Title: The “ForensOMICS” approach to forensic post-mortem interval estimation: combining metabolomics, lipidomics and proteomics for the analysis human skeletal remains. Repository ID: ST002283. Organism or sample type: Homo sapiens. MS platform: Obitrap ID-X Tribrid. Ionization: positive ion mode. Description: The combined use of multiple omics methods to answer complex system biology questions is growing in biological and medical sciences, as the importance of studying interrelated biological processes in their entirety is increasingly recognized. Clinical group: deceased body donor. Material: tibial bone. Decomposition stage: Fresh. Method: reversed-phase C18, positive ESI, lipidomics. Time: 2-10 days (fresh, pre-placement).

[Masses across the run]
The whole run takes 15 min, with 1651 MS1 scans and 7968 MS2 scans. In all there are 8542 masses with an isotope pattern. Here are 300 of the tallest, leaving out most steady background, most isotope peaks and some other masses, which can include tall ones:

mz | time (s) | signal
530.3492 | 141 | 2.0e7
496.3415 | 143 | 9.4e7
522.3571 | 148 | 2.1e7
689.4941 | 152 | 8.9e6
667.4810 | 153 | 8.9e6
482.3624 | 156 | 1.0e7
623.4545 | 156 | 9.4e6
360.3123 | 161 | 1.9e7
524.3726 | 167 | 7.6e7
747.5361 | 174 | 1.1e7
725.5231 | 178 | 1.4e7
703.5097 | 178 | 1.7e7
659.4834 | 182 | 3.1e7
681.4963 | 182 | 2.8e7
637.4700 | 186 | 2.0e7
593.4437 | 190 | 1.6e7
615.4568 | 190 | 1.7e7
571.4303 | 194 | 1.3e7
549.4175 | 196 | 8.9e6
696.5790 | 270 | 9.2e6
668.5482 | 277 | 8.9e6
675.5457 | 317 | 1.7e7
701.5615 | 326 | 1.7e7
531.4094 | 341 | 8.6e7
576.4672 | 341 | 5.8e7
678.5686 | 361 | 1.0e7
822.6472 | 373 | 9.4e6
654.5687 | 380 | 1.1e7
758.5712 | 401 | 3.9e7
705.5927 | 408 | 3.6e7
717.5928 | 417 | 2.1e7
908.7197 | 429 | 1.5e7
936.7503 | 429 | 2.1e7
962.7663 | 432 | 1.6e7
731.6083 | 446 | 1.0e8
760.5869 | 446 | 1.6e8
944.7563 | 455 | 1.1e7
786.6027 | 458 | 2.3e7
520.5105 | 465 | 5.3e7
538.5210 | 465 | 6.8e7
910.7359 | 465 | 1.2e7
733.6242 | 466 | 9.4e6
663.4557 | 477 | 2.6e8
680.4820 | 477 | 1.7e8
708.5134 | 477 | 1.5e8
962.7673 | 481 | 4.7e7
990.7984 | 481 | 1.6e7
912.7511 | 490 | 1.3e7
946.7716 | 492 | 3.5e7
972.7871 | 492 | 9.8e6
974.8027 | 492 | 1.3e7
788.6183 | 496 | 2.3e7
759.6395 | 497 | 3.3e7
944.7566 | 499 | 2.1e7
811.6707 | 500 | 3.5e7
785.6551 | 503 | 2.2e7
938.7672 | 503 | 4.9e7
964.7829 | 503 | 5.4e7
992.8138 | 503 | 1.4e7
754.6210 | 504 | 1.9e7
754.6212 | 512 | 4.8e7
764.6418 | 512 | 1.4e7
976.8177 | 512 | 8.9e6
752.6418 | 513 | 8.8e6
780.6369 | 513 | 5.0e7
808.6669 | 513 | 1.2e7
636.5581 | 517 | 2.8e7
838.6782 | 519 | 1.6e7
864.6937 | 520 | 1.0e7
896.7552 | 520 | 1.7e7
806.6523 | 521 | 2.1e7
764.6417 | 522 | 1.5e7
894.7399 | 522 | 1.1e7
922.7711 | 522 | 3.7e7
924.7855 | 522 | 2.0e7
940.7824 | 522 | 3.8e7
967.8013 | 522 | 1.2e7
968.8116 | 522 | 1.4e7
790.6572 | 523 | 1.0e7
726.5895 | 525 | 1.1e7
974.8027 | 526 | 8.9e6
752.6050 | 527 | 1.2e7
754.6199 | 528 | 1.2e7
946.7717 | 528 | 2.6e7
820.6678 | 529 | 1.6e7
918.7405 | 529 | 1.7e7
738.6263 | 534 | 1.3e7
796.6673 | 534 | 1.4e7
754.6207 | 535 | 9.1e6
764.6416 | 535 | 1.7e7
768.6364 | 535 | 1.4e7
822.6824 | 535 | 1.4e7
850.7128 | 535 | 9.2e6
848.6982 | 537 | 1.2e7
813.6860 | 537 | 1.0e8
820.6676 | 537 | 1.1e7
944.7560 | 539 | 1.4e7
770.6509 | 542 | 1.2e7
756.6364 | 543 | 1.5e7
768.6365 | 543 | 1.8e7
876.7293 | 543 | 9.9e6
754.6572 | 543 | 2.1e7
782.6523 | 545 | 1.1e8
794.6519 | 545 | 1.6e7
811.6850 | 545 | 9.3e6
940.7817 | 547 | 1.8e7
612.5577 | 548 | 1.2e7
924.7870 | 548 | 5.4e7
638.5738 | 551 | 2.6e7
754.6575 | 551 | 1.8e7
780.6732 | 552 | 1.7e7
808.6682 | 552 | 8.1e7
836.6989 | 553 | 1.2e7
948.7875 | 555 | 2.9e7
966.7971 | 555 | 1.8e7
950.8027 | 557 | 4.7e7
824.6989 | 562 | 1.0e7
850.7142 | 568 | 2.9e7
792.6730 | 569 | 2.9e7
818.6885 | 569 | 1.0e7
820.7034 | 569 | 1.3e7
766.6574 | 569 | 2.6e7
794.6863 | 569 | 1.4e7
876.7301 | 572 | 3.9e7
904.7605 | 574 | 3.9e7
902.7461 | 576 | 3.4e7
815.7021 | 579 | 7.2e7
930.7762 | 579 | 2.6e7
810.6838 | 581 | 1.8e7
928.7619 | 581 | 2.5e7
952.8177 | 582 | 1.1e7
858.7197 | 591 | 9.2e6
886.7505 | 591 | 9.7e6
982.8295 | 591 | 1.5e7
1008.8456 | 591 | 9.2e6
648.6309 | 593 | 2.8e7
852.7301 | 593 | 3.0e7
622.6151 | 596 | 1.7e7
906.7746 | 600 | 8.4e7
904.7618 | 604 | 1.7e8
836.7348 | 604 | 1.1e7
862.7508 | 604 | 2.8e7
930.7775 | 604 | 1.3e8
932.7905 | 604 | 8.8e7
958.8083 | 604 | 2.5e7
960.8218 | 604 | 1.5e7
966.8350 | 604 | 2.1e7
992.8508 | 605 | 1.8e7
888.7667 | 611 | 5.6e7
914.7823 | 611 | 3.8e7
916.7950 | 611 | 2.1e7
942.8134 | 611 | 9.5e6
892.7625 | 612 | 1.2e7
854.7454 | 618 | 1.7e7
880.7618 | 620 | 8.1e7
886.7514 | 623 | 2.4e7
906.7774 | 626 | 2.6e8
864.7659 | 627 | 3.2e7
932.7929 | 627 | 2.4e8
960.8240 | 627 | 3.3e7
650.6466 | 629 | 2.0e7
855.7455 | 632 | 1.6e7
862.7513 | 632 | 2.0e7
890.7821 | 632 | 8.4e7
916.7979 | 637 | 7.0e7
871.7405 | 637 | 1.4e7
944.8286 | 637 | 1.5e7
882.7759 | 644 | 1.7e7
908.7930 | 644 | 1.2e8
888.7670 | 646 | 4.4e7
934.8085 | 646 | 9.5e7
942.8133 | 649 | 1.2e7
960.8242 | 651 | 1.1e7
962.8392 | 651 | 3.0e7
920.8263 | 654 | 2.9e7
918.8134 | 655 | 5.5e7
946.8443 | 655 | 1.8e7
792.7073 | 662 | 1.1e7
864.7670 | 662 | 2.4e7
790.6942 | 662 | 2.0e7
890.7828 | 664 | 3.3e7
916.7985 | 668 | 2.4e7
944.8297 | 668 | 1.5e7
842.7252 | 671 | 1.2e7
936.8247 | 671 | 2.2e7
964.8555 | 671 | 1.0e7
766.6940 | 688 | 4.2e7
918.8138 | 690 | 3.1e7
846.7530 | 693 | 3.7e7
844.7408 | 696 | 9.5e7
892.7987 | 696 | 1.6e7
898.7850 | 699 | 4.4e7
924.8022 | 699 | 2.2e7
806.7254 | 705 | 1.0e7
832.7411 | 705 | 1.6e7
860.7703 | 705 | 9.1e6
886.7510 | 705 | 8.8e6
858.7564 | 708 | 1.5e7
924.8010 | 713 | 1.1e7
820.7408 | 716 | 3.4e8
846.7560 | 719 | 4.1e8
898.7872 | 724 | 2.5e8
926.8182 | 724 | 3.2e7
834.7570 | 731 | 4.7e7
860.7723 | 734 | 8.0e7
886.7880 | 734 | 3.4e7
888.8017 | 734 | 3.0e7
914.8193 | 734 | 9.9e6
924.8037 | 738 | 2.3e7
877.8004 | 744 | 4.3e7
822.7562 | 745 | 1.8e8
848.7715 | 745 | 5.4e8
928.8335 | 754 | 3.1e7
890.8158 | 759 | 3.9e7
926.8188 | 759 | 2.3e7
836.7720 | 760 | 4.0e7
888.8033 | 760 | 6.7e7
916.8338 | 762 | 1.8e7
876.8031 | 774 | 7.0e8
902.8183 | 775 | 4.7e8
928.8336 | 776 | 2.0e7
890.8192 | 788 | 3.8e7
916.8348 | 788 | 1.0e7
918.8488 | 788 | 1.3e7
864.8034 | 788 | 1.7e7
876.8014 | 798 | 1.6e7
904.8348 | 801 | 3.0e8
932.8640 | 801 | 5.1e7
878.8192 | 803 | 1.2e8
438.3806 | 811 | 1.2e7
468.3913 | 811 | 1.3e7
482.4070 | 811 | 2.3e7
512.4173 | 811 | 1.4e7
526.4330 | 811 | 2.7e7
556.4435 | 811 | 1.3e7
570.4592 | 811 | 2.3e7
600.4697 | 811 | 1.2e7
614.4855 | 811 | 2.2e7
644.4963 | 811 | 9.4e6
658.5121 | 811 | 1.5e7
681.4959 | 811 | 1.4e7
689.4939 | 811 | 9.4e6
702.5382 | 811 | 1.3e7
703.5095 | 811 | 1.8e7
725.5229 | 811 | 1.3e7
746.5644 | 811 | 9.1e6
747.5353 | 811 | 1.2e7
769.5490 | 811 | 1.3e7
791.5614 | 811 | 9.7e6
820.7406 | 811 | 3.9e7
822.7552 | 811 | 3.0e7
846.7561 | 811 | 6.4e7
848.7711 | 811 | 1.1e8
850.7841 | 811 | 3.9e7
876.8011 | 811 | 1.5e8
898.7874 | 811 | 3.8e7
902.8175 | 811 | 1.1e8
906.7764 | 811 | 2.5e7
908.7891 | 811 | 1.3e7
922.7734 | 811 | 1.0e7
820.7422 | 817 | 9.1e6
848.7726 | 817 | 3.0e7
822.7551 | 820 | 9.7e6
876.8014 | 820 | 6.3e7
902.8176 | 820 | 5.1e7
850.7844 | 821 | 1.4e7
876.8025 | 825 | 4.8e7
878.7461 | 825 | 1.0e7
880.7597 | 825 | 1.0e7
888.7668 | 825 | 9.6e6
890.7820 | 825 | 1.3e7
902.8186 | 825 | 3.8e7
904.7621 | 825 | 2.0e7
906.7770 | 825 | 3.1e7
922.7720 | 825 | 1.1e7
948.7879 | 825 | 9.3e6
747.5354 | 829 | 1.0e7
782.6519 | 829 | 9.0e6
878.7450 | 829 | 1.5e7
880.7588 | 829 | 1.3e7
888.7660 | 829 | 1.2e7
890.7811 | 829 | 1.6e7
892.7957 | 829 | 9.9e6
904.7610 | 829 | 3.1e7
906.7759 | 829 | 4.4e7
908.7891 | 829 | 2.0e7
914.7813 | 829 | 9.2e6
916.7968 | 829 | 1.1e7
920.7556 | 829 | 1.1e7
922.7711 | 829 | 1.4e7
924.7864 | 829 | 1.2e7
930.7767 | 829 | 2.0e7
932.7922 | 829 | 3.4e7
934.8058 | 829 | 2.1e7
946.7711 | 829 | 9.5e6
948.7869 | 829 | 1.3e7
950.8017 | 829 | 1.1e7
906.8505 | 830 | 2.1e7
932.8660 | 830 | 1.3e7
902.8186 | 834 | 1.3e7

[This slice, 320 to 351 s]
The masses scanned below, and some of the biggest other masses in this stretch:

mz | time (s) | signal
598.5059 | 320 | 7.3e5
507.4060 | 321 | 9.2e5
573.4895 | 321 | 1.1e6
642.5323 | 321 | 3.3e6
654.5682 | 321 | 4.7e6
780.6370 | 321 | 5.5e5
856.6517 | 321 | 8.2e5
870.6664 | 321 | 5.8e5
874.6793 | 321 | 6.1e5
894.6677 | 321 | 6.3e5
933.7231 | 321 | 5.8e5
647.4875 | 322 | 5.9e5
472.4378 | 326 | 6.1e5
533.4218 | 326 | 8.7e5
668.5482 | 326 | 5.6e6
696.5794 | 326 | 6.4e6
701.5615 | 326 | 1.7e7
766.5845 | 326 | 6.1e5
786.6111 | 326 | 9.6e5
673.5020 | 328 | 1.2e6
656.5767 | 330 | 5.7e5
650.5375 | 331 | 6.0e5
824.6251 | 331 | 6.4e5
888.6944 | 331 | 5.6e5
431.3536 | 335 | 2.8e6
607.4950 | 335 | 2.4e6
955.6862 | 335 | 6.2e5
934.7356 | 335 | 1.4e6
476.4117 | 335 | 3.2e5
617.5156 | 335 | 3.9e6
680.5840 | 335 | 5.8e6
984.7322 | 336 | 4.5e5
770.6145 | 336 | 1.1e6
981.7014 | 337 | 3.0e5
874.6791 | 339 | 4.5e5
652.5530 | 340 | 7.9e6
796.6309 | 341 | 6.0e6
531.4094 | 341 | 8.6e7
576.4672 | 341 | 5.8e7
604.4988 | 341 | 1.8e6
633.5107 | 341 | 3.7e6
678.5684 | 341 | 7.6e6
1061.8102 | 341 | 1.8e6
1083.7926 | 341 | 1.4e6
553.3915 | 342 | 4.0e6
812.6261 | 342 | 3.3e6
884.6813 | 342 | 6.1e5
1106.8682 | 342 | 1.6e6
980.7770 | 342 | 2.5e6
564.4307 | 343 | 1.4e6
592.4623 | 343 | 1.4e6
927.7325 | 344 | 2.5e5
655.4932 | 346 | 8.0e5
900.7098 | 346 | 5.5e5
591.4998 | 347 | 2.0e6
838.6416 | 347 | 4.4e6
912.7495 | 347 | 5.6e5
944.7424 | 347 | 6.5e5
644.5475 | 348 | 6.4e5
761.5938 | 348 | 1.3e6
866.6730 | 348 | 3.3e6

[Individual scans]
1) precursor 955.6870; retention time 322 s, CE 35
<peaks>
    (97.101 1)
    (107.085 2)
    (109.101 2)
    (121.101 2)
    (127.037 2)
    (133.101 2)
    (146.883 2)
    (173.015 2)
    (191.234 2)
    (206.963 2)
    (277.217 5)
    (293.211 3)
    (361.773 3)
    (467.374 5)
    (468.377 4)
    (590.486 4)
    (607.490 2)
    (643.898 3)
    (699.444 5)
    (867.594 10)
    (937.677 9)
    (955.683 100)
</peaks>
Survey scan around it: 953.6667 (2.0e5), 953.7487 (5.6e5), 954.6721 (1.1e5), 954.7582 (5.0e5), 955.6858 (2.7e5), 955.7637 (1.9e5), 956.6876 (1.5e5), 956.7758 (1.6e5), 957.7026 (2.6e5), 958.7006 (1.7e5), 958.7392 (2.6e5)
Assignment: Losses from the precursor: H2O to 937.677. Small ions: 133.101 C10H13+, 109.101 C8H13+, 107.085 C8H11+, 97.101 C7H13+. No formula scored well. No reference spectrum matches.

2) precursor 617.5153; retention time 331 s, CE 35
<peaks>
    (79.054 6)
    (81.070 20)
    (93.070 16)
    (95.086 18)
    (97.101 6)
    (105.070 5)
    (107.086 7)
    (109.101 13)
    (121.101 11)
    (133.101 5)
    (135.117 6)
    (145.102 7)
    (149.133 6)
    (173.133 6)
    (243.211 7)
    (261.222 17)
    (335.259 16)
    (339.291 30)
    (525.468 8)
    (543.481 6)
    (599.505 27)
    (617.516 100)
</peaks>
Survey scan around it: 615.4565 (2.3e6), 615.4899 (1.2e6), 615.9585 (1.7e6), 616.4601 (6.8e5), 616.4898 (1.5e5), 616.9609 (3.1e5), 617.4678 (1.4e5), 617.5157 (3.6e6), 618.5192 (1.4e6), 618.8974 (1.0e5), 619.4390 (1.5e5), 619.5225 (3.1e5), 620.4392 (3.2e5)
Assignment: Ion formula probably C39H69O5+. Estimated probability 0.70.
Peak assignments:
79.054 C6H7+
81.070 C6H9+
93.070 C7H9+
95.086 C7H11+
97.101 C7H13+
105.070 C8H9+
107.086 C8H11+
109.101 C8H13+
133.101 C10H13+
145.102 C11H13+
149.133 C11H17+
173.133 C13H17+
243.211 C18H27+
261.222 C18H29O+
335.259 C21H35O3+
339.291 C21H39O3+
525.468 C36H61O2+ loss of C3H8O3
599.505 C39H67O4+ loss of H2O
617.516 C39H69O5+ (precursor)

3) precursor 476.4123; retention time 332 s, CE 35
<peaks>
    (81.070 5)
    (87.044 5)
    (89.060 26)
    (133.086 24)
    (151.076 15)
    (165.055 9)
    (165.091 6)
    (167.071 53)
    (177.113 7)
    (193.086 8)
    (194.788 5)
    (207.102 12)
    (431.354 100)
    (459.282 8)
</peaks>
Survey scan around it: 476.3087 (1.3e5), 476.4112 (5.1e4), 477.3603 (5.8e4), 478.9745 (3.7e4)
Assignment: Losses from the precursor: C2H7N to 431.354. Small ions: 133.086 C6H13O3+, 89.060 C4H9O2+, 87.044 C4H7O2+. Commonly read as 133.086 (polyethylene glycol unit), 89.060 (polyethylene glycol unit), though other structures fit. No formula scored well. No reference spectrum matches. The spectrum may be mixed.

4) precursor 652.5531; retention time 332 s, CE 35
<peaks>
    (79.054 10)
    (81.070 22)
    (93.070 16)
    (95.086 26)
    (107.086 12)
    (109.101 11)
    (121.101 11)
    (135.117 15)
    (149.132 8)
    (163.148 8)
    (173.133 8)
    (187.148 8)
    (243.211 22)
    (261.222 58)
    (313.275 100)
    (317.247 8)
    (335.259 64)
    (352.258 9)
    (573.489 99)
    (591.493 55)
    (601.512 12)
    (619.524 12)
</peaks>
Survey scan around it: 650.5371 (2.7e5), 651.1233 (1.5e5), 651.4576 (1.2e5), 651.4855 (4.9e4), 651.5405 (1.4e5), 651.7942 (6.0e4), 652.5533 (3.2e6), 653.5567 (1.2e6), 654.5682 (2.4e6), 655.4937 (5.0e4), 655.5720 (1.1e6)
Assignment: Ion formula probably C39H74NO6+.
Peak assignments:
79.054 C6H7+
81.070 C6H9+
93.070 C7H9+
95.086 C7H11+
107.086 C8H11+
109.101 C8H13+
149.132 C11H17+
163.148 C12H19+
173.133 C13H17+
187.148 C14H19+
243.211 C18H27+
261.222 C18H29O+
313.275 C19H37O3+
317.247 C21H33O2+
335.259 C21H35O3+
573.489 C37H65O4+

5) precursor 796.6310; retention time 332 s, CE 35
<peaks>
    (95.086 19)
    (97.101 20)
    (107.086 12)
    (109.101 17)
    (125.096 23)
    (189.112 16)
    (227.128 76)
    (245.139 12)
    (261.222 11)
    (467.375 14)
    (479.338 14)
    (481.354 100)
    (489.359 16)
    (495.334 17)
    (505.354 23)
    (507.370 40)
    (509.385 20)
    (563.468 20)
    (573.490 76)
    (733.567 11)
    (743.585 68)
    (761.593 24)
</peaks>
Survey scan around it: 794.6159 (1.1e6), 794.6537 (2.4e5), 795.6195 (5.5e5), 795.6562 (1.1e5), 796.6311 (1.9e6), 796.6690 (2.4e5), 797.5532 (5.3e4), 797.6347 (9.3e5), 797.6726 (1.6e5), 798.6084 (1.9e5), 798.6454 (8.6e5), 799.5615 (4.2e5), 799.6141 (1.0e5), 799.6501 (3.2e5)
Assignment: Ion formula probably C46H86NO9+.
Peak assignments:
95.086 C7H11+
97.101 C7H13+
107.086 C8H11+
109.101 C8H13+
125.096 C8H13O+
189.112 C9H17O4+
227.128 C12H19O4+
245.139 C12H21O5+
261.222 C18H29O+
467.375 C28H51O5+
479.338 C28H47O6+
481.354 C28H49O6+
495.334 C28H47O7+
507.370 C30H51O6+
509.385 C30H53O6+
563.468 C35H63O5+
573.490 C37H65O4+
743.585 C46H79O7+ loss of 2 H2O + NH3
761.593 C46H81O8+ loss of H2O + NH3

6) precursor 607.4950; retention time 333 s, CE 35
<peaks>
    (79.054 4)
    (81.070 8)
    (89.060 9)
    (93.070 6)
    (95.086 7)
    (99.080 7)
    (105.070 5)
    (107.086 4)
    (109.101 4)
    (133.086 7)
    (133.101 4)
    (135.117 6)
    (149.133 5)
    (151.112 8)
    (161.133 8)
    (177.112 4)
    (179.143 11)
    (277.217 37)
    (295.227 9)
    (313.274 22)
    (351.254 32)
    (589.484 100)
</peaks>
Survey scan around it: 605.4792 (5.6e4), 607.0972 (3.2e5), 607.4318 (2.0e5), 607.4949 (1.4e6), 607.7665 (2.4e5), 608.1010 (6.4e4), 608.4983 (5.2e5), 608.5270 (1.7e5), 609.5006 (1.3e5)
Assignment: Ion formula probably C37H67O6+.
Peak assignments:
81.070 C6H9+
93.070 C7H9+
95.086 C7H11+
99.080 C6H11O+
105.070 C8H9+
107.086 C8H11+
109.101 C8H13+
149.133 C11H17+
151.112 C10H15O+
161.133 C12H17+
179.143 C12H19O+
277.217 C18H29O2+
295.227 C18H31O3+
313.274 C19H37O3+
351.254 C21H35O4+
589.484 C37H65O5+ loss of H2O

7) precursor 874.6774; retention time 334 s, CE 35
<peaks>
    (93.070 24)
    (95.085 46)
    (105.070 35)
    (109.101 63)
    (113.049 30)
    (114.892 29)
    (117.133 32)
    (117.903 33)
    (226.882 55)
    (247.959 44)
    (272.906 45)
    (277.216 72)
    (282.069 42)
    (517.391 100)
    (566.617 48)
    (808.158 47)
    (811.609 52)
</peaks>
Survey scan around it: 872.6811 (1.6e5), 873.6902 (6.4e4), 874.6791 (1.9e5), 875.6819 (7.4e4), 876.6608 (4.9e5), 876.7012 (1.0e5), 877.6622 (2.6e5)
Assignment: Small ions: 109.101 C8H13+, 105.070 C8H9+, 95.085 C7H11+, 93.070 C7H9+. No formula scored well. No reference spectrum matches.

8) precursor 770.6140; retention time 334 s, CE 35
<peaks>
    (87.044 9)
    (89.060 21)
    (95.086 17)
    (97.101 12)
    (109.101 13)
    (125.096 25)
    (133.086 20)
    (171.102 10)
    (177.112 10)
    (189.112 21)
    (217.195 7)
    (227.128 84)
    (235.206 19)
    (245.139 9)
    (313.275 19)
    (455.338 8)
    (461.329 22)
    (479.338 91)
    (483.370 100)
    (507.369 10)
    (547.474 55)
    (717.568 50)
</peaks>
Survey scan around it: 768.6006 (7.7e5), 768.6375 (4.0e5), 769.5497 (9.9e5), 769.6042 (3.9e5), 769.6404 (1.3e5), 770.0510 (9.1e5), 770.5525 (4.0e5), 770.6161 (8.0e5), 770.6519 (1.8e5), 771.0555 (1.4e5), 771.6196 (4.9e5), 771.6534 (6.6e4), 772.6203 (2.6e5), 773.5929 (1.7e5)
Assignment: Small ions: 171.102 C9H15O3+, 133.086 C6H13O3+, 125.096 C8H13O+, 109.101 C8H13+, 97.101 C7H13+, 95.086 C7H11+, 89.060 C4H9O2+, 87.044 C4H7O2+. Commonly read as 133.086 (polyethylene glycol unit), 89.060 (polyethylene glycol unit), though other structures fit. No formula scored well. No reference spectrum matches. The spectrum may be mixed.

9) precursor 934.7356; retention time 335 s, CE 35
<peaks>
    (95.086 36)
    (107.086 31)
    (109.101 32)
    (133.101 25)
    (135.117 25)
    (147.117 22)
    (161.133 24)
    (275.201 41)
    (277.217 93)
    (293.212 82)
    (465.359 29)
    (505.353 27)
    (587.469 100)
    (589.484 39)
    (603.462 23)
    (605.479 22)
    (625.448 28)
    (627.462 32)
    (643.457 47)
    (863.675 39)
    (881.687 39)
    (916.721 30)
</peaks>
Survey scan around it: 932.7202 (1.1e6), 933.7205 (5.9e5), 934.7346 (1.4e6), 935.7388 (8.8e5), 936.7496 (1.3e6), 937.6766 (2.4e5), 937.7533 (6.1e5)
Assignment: Ion formula probably C55H100NO10+. Estimated probability 0.55.
Peak assignments:
95.086 C7H11+
107.086 C8H11+
109.101 C8H13+
133.101 C10H13+
147.117 C11H15+
161.133 C12H17+
275.201 C18H27O2+
277.217 C18H29O2+
293.212 C18H29O3+
465.359 C28H49O5+
505.353 C30H49O6+
587.469 C37H63O5+
589.484 C37H65O5+
603.462 C37H63O6+
605.479 C37H65O6+
863.675 C55H91O7+
881.687 C55H93O8+ loss of 2 H2O + NH3
916.721 C55H98NO9+ loss of H2O

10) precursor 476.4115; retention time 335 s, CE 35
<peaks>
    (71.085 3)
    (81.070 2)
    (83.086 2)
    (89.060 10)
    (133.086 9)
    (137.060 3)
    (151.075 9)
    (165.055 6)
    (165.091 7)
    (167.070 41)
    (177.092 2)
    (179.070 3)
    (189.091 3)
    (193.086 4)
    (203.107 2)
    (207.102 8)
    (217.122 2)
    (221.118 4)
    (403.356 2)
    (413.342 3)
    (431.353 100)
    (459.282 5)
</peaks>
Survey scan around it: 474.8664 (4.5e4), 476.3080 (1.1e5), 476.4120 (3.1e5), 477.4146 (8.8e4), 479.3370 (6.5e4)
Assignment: Ion formula probably C30H54NO3+. The call may need more than this one scan. Estimated probability 0.79.
Peak assignments:
151.075 C9H11O2+
165.055 C9H9O3+
165.091 C10H13O2+
167.070 C9H11O3+
207.102 C12H15O3+
431.353 C28H47O3+ loss of C2H7N

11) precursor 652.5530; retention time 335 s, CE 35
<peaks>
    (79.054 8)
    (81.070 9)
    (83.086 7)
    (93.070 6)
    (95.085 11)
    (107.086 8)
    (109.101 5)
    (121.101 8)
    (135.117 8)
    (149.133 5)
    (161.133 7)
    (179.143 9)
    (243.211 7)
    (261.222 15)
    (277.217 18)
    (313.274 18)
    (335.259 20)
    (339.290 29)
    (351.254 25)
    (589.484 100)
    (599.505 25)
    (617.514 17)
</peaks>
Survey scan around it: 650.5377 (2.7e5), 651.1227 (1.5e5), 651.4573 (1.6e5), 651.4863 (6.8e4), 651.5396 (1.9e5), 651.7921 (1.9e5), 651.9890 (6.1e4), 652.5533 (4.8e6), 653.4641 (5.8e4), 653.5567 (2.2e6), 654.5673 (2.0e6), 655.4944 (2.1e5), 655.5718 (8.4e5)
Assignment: Ion C39H74NO6+, likely [M+NH4]+ of C39H70O6; structure open. Estimated probability 0.98. Likely class: Glycerolipids.
Peak assignments:
79.054 C6H7+
81.070 C6H9+
83.086 C6H11+
93.070 C7H9+
95.085 C7H11+
107.086 C8H11+
109.101 C8H13+
149.133 C11H17+
161.133 C12H17+
179.143 C12H19O+
243.211 C18H27+
261.222 C18H29O+
277.217 C18H29O2+
313.274 C19H37O3+
335.259 C21H35O3+
339.290 C21H39O3+
351.254 C21H35O4+
589.484 C37H65O5+
599.505 C39H67O4+ loss of 2 H2O + NH3
617.514 C39H69O5+ loss of H2O + NH3

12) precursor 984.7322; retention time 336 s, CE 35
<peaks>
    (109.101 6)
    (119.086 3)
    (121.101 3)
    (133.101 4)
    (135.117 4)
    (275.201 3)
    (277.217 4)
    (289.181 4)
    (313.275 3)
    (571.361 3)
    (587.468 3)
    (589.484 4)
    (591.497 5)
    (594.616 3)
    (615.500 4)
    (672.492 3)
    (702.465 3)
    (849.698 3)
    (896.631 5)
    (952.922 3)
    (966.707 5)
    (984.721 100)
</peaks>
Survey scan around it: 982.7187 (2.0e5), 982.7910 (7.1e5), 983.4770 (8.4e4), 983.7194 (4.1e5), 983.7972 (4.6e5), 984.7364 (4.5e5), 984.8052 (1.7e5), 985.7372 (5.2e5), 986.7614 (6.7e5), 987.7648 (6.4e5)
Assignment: Small ions: 133.101 C10H13+, 119.086 C9H11+, 109.101 C8H13+. No formula scored well. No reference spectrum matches.

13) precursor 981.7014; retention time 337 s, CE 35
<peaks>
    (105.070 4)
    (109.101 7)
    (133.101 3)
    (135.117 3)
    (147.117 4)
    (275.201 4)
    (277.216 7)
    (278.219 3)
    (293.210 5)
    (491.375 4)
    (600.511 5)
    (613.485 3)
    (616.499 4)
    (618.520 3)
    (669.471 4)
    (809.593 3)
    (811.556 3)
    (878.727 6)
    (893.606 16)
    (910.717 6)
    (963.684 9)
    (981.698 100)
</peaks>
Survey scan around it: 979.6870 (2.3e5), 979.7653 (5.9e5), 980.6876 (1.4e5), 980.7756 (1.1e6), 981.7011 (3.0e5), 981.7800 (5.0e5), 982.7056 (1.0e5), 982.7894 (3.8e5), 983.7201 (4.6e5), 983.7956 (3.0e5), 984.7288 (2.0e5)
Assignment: Small ions: 147.117 C11H15+, 133.101 C10H13+, 109.101 C8H13+, 105.070 C8H9+. No formula scored well. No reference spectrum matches. The spectrum may be mixed.

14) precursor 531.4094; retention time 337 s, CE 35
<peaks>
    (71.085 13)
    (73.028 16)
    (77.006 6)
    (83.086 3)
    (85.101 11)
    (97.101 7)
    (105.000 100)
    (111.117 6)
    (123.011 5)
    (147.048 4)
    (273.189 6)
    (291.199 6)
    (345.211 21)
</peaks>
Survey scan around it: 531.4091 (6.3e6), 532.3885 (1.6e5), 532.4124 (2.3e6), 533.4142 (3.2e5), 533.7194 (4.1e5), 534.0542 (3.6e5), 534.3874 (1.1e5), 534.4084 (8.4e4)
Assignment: Ion formula C30H59O5S+; adduct and structure open. Estimated probability 1.00. Likely class: Carboxylic acids and derivatives.
Peak assignments:
71.085 C5H11+
73.028 C3H5O2+
77.006 C2H5OS+
85.101 C6H13+
97.101 C7H13+
105.000 C3H5O2S+
111.117 C8H15+
123.011 C3H7O3S+
273.189 C15H29O2S+
291.199 C15H31O3S+
345.211 C18H33O4S+

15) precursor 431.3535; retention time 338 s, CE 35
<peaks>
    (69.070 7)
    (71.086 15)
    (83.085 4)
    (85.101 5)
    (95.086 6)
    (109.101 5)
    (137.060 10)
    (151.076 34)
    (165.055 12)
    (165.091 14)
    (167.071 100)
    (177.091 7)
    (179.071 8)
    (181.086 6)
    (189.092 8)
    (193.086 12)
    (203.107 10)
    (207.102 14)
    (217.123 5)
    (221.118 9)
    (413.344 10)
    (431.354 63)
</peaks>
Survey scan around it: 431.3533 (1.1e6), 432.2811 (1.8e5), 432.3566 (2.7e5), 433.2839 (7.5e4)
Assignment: Ion formula C28H47O3+; adduct and structure open. Estimated probability 0.99. Likely class: Prenol lipids.
Peak assignments:
69.070 C5H9+
71.086 C5H11+
83.085 C6H11+
85.101 C6H13+
95.086 C7H11+
109.101 C8H13+
137.060 C8H9O2+
151.076 C9H11O2+
165.055 C9H9O3+
165.091 C10H13O2+
167.071 C9H11O3+
177.091 C11H13O2+
179.071 C10H11O3+
181.086 C10H13O3+
189.092 C12H13O2+
193.086 C11H13O3+
203.107 C13H15O2+
207.102 C12H15O3+
217.123 C14H17O2+
221.118 C13H17O3+
431.354 C28H47O3+ (precursor)

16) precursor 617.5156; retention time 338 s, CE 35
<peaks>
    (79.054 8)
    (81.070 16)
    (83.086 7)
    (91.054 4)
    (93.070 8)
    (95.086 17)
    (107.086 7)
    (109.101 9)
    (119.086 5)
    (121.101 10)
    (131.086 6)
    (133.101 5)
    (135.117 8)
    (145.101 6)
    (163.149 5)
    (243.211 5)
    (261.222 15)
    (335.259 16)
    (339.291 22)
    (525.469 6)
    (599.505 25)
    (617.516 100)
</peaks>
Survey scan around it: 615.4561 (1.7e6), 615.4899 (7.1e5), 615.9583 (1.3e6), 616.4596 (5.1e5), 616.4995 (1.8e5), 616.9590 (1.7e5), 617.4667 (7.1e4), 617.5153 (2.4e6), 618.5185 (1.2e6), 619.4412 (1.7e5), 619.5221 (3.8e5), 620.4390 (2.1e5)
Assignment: Ion formula probably C39H69O5+. Estimated probability 0.70.
Peak assignments:
79.054 C6H7+
81.070 C6H9+
83.086 C6H11+
91.054 C7H7+
93.070 C7H9+
95.086 C7H11+
107.086 C8H11+
109.101 C8H13+
119.086 C9H11+
131.086 C10H11+
133.101 C10H13+
145.101 C11H13+
163.149 C12H19+
243.211 C18H27+
261.222 C18H29O+
335.259 C21H35O3+
339.291 C21H39O3+
525.469 C36H61O2+ loss of C3H8O3
599.505 C39H67O4+ loss of H2O
617.516 C39H69O5+ (precursor)

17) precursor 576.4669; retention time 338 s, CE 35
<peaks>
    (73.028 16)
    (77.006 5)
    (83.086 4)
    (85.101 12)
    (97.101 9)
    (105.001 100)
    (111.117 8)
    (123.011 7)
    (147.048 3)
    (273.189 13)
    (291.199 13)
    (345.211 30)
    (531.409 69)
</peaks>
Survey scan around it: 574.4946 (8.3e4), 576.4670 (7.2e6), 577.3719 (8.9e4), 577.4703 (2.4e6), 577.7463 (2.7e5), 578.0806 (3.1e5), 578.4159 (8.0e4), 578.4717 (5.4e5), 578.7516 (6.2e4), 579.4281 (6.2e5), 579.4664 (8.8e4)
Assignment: Ion formula C32H66NO5S+; adduct and structure open. Estimated probability 0.96. Likely class: Carboxylic acids and derivatives.
Peak assignments:
73.028 C3H5O2+
77.006 C2H5OS+
85.101 C6H13+
97.101 C7H13+
105.001 C3H5O2S+
111.117 C8H15+
123.011 C3H7O3S+
273.189 C15H29O2S+
291.199 C15H31O3S+
531.409 C30H59O5S+ loss of C2H7N

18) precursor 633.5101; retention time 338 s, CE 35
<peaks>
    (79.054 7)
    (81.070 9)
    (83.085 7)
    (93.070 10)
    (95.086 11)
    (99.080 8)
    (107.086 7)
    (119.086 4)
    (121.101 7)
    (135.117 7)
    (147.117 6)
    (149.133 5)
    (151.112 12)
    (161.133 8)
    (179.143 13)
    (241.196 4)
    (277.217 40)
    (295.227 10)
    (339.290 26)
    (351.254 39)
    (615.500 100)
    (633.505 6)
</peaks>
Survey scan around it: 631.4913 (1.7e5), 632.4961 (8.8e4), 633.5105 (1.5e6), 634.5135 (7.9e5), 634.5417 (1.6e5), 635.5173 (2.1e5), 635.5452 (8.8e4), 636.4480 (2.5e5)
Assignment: Ion formula C39H69O6+; adduct and structure open. Estimated probability 0.99. Likely class: Glycerolipids.
Peak assignments:
79.054 C6H7+
81.070 C6H9+
83.085 C6H11+
93.070 C7H9+
95.086 C7H11+
99.080 C6H11O+
107.086 C8H11+
119.086 C9H11+
147.117 C11H15+
149.133 C11H17+
151.112 C10H15O+
161.133 C12H17+
179.143 C12H19O+
241.196 C18H25+
277.217 C18H29O2+
295.227 C18H31O3+
339.290 C21H39O3+
351.254 C21H35O4+
615.500 C39H67O5+ loss of H2O
633.505 C39H69O6+ (precursor)

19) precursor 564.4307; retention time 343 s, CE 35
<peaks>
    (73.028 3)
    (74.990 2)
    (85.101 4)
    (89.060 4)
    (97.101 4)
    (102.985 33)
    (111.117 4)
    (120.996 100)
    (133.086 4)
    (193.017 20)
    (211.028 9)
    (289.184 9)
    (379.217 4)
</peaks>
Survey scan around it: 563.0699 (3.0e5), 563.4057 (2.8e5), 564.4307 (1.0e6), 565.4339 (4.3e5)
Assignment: Ion formula C30H62NO6S+; adduct and structure open. Estimated probability 0.92.
Peak assignments:
85.101 C6H13+
97.101 C7H13+
102.985 C3H3O2S+
120.996 C3H5O3S+
193.017 C6H9O5S+
211.028 C6H11O6S+
289.184 C15H29O3S+
379.217 C18H35O6S+

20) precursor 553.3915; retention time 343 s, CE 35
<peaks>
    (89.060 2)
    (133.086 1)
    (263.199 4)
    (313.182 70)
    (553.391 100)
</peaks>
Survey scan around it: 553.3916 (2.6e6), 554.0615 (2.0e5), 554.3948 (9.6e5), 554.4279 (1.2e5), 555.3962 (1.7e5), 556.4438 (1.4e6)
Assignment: Appears at about the same time as scan 14, and together they fit one molecule, C30H58O5S, as [M+H]+ there and [M+Na]+ here. So this ion is probably C30H58NaO5S+.
Peak assignments:
263.199 C15H28NaO2+
313.182 C15H30NaO3S+
553.391 C30H58NaO5S+ (precursor)

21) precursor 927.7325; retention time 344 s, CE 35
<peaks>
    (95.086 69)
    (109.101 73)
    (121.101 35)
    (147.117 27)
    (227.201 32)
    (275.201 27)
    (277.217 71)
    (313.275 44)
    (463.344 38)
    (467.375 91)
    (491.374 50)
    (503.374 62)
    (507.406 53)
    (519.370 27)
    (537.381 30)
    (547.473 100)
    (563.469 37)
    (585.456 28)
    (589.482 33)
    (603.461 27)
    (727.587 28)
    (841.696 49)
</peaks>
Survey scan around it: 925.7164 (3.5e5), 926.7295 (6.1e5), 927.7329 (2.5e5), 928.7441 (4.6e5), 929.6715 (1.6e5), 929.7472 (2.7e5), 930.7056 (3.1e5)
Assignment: Small ions: 147.117 C11H15+, 109.101 C8H13+, 95.086 C7H11+. No formula scored well. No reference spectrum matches.

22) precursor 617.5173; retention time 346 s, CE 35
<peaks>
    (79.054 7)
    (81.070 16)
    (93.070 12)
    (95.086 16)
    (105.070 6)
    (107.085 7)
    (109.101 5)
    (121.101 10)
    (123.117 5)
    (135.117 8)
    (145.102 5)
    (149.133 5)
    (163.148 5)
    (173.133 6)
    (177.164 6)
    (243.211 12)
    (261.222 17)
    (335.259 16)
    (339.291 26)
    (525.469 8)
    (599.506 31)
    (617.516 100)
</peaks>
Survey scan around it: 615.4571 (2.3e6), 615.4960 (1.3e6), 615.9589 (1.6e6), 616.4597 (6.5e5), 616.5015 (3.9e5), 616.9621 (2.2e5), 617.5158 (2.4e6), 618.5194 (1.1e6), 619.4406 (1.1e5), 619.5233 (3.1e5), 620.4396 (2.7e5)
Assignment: Ion formula probably C39H69O5+. Estimated probability 0.70.
Peak assignments:
79.054 C6H7+
81.070 C6H9+
93.070 C7H9+
95.086 C7H11+
105.070 C8H9+
107.085 C8H11+
109.101 C8H13+
123.117 C9H15+
145.102 C11H13+
149.133 C11H17+
163.148 C12H19+
173.133 C13H17+
177.164 C13H21+
243.211 C18H27+
261.222 C18H29O+
335.259 C21H35O3+
339.291 C21H39O3+
525.469 C36H61O2+ loss of C3H8O3
599.506 C39H67O4+ loss of H2O
617.516 C39H69O5+ (precursor)

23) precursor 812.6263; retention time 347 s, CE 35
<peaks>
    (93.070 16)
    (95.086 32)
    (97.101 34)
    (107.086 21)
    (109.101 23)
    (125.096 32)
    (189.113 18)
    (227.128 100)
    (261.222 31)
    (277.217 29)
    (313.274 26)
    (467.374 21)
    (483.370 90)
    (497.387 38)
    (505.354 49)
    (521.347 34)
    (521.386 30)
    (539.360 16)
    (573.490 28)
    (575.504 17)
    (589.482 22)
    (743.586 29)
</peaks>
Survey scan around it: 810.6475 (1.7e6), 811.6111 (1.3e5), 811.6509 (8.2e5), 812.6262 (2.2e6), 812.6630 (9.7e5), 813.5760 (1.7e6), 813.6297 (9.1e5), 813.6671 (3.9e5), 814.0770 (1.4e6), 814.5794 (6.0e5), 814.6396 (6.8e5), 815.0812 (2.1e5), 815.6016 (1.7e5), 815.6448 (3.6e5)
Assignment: Small ions: 125.096 C8H13O+, 109.101 C8H13+, 107.086 C8H11+, 97.101 C7H13+, 95.086 C7H11+, 93.070 C7H9+. No formula scored well. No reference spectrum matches.

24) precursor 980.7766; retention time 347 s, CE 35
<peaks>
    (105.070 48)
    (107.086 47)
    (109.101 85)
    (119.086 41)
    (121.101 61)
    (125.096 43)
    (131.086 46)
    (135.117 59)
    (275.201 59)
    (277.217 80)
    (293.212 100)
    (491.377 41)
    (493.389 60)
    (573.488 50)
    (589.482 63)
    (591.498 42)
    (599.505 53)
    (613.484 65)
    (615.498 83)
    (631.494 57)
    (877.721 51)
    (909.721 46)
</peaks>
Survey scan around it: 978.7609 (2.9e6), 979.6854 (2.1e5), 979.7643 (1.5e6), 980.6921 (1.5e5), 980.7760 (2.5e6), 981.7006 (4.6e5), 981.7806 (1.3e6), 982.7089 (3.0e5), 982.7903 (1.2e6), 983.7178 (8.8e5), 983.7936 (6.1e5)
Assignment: Small ions: 131.086 C10H11+, 125.096 C8H13O+, 119.086 C9H11+, 109.101 C8H13+, 107.086 C8H11+, 105.070 C8H9+. No formula scored well. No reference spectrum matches.

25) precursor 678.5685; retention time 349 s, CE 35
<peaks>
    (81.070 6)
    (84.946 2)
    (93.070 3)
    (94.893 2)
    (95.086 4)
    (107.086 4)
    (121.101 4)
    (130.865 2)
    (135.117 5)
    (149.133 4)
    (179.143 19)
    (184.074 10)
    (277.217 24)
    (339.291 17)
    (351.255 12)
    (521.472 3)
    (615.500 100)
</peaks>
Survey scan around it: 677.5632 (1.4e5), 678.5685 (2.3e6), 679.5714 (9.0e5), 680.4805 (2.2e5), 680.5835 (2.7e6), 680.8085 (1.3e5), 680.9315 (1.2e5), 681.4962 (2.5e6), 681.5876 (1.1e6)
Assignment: Ion formula probably C41H76NO6+.
Peak assignments:
81.070 C6H9+
179.143 C12H19O+
277.217 C18H29O2+
339.291 C21H39O3+
351.255 C24H33NO+•
615.500 C39H67O5+

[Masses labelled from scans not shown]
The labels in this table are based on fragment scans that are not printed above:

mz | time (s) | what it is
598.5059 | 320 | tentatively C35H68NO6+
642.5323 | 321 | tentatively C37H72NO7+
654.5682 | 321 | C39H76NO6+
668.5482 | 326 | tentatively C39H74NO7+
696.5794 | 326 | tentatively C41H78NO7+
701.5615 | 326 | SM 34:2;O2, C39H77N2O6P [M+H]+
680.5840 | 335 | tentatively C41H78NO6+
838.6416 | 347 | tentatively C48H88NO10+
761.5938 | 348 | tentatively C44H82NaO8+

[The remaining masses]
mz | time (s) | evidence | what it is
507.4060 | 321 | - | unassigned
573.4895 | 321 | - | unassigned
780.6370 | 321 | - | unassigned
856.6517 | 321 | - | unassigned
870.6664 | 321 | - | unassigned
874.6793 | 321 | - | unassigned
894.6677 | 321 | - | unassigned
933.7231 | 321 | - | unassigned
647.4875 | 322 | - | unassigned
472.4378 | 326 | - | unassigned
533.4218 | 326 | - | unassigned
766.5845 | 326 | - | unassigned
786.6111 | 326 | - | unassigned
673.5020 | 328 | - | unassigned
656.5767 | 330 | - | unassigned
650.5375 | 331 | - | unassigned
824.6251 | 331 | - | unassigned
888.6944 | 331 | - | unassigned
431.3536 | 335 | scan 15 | C28H47O3+
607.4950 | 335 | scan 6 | tentatively C37H67O6+
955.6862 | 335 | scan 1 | unassigned
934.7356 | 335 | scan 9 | tentatively C55H100NO10+
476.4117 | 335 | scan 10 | tentatively C30H54NO3+
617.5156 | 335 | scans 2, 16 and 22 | tentatively C39H69O5+
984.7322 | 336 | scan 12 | unassigned
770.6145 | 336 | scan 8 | unassigned
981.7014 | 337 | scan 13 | unassigned
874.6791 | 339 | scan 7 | unassigned
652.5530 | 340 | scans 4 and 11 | probably C39H70O6 [M+NH4]+
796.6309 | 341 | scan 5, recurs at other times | tentatively C46H86NO9+ (perhaps background, or a peak's tail)
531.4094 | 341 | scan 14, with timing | probably [M+H]+ of the molecule that gives 553.3915 (C30H58O5S)
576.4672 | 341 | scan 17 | C32H66NO5S+
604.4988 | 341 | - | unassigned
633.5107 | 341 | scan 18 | C39H69O6+
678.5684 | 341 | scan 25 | tentatively C41H76NO6+
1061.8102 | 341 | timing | probably [2M+H]+ of the molecule that gives 553.3915 (C30H58O5S)
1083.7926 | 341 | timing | probably [2M+Na]+ of the molecule that gives 553.3915 (C30H58O5S)
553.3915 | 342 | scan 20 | probably C30H58O5S [M+Na]+
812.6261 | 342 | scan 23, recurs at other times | unassigned (perhaps background, or a peak's tail)
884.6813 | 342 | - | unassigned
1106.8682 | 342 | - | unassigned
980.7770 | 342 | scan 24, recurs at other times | unassigned (perhaps background, or a peak's tail)
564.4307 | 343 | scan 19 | C30H62NO6S+
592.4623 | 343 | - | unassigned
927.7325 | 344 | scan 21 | unassigned
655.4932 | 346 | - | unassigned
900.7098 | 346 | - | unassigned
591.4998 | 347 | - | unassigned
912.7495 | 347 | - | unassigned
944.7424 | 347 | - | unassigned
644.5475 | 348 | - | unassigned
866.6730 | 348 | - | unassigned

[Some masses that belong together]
- At 342 s, 4 masses probably come from one molecule, C30H58O5S: 553.3915 [M+Na]+, 531.4094 [M+H]+, 1061.8102 [2M+H]+ and 1083.7926 [2M+Na]+.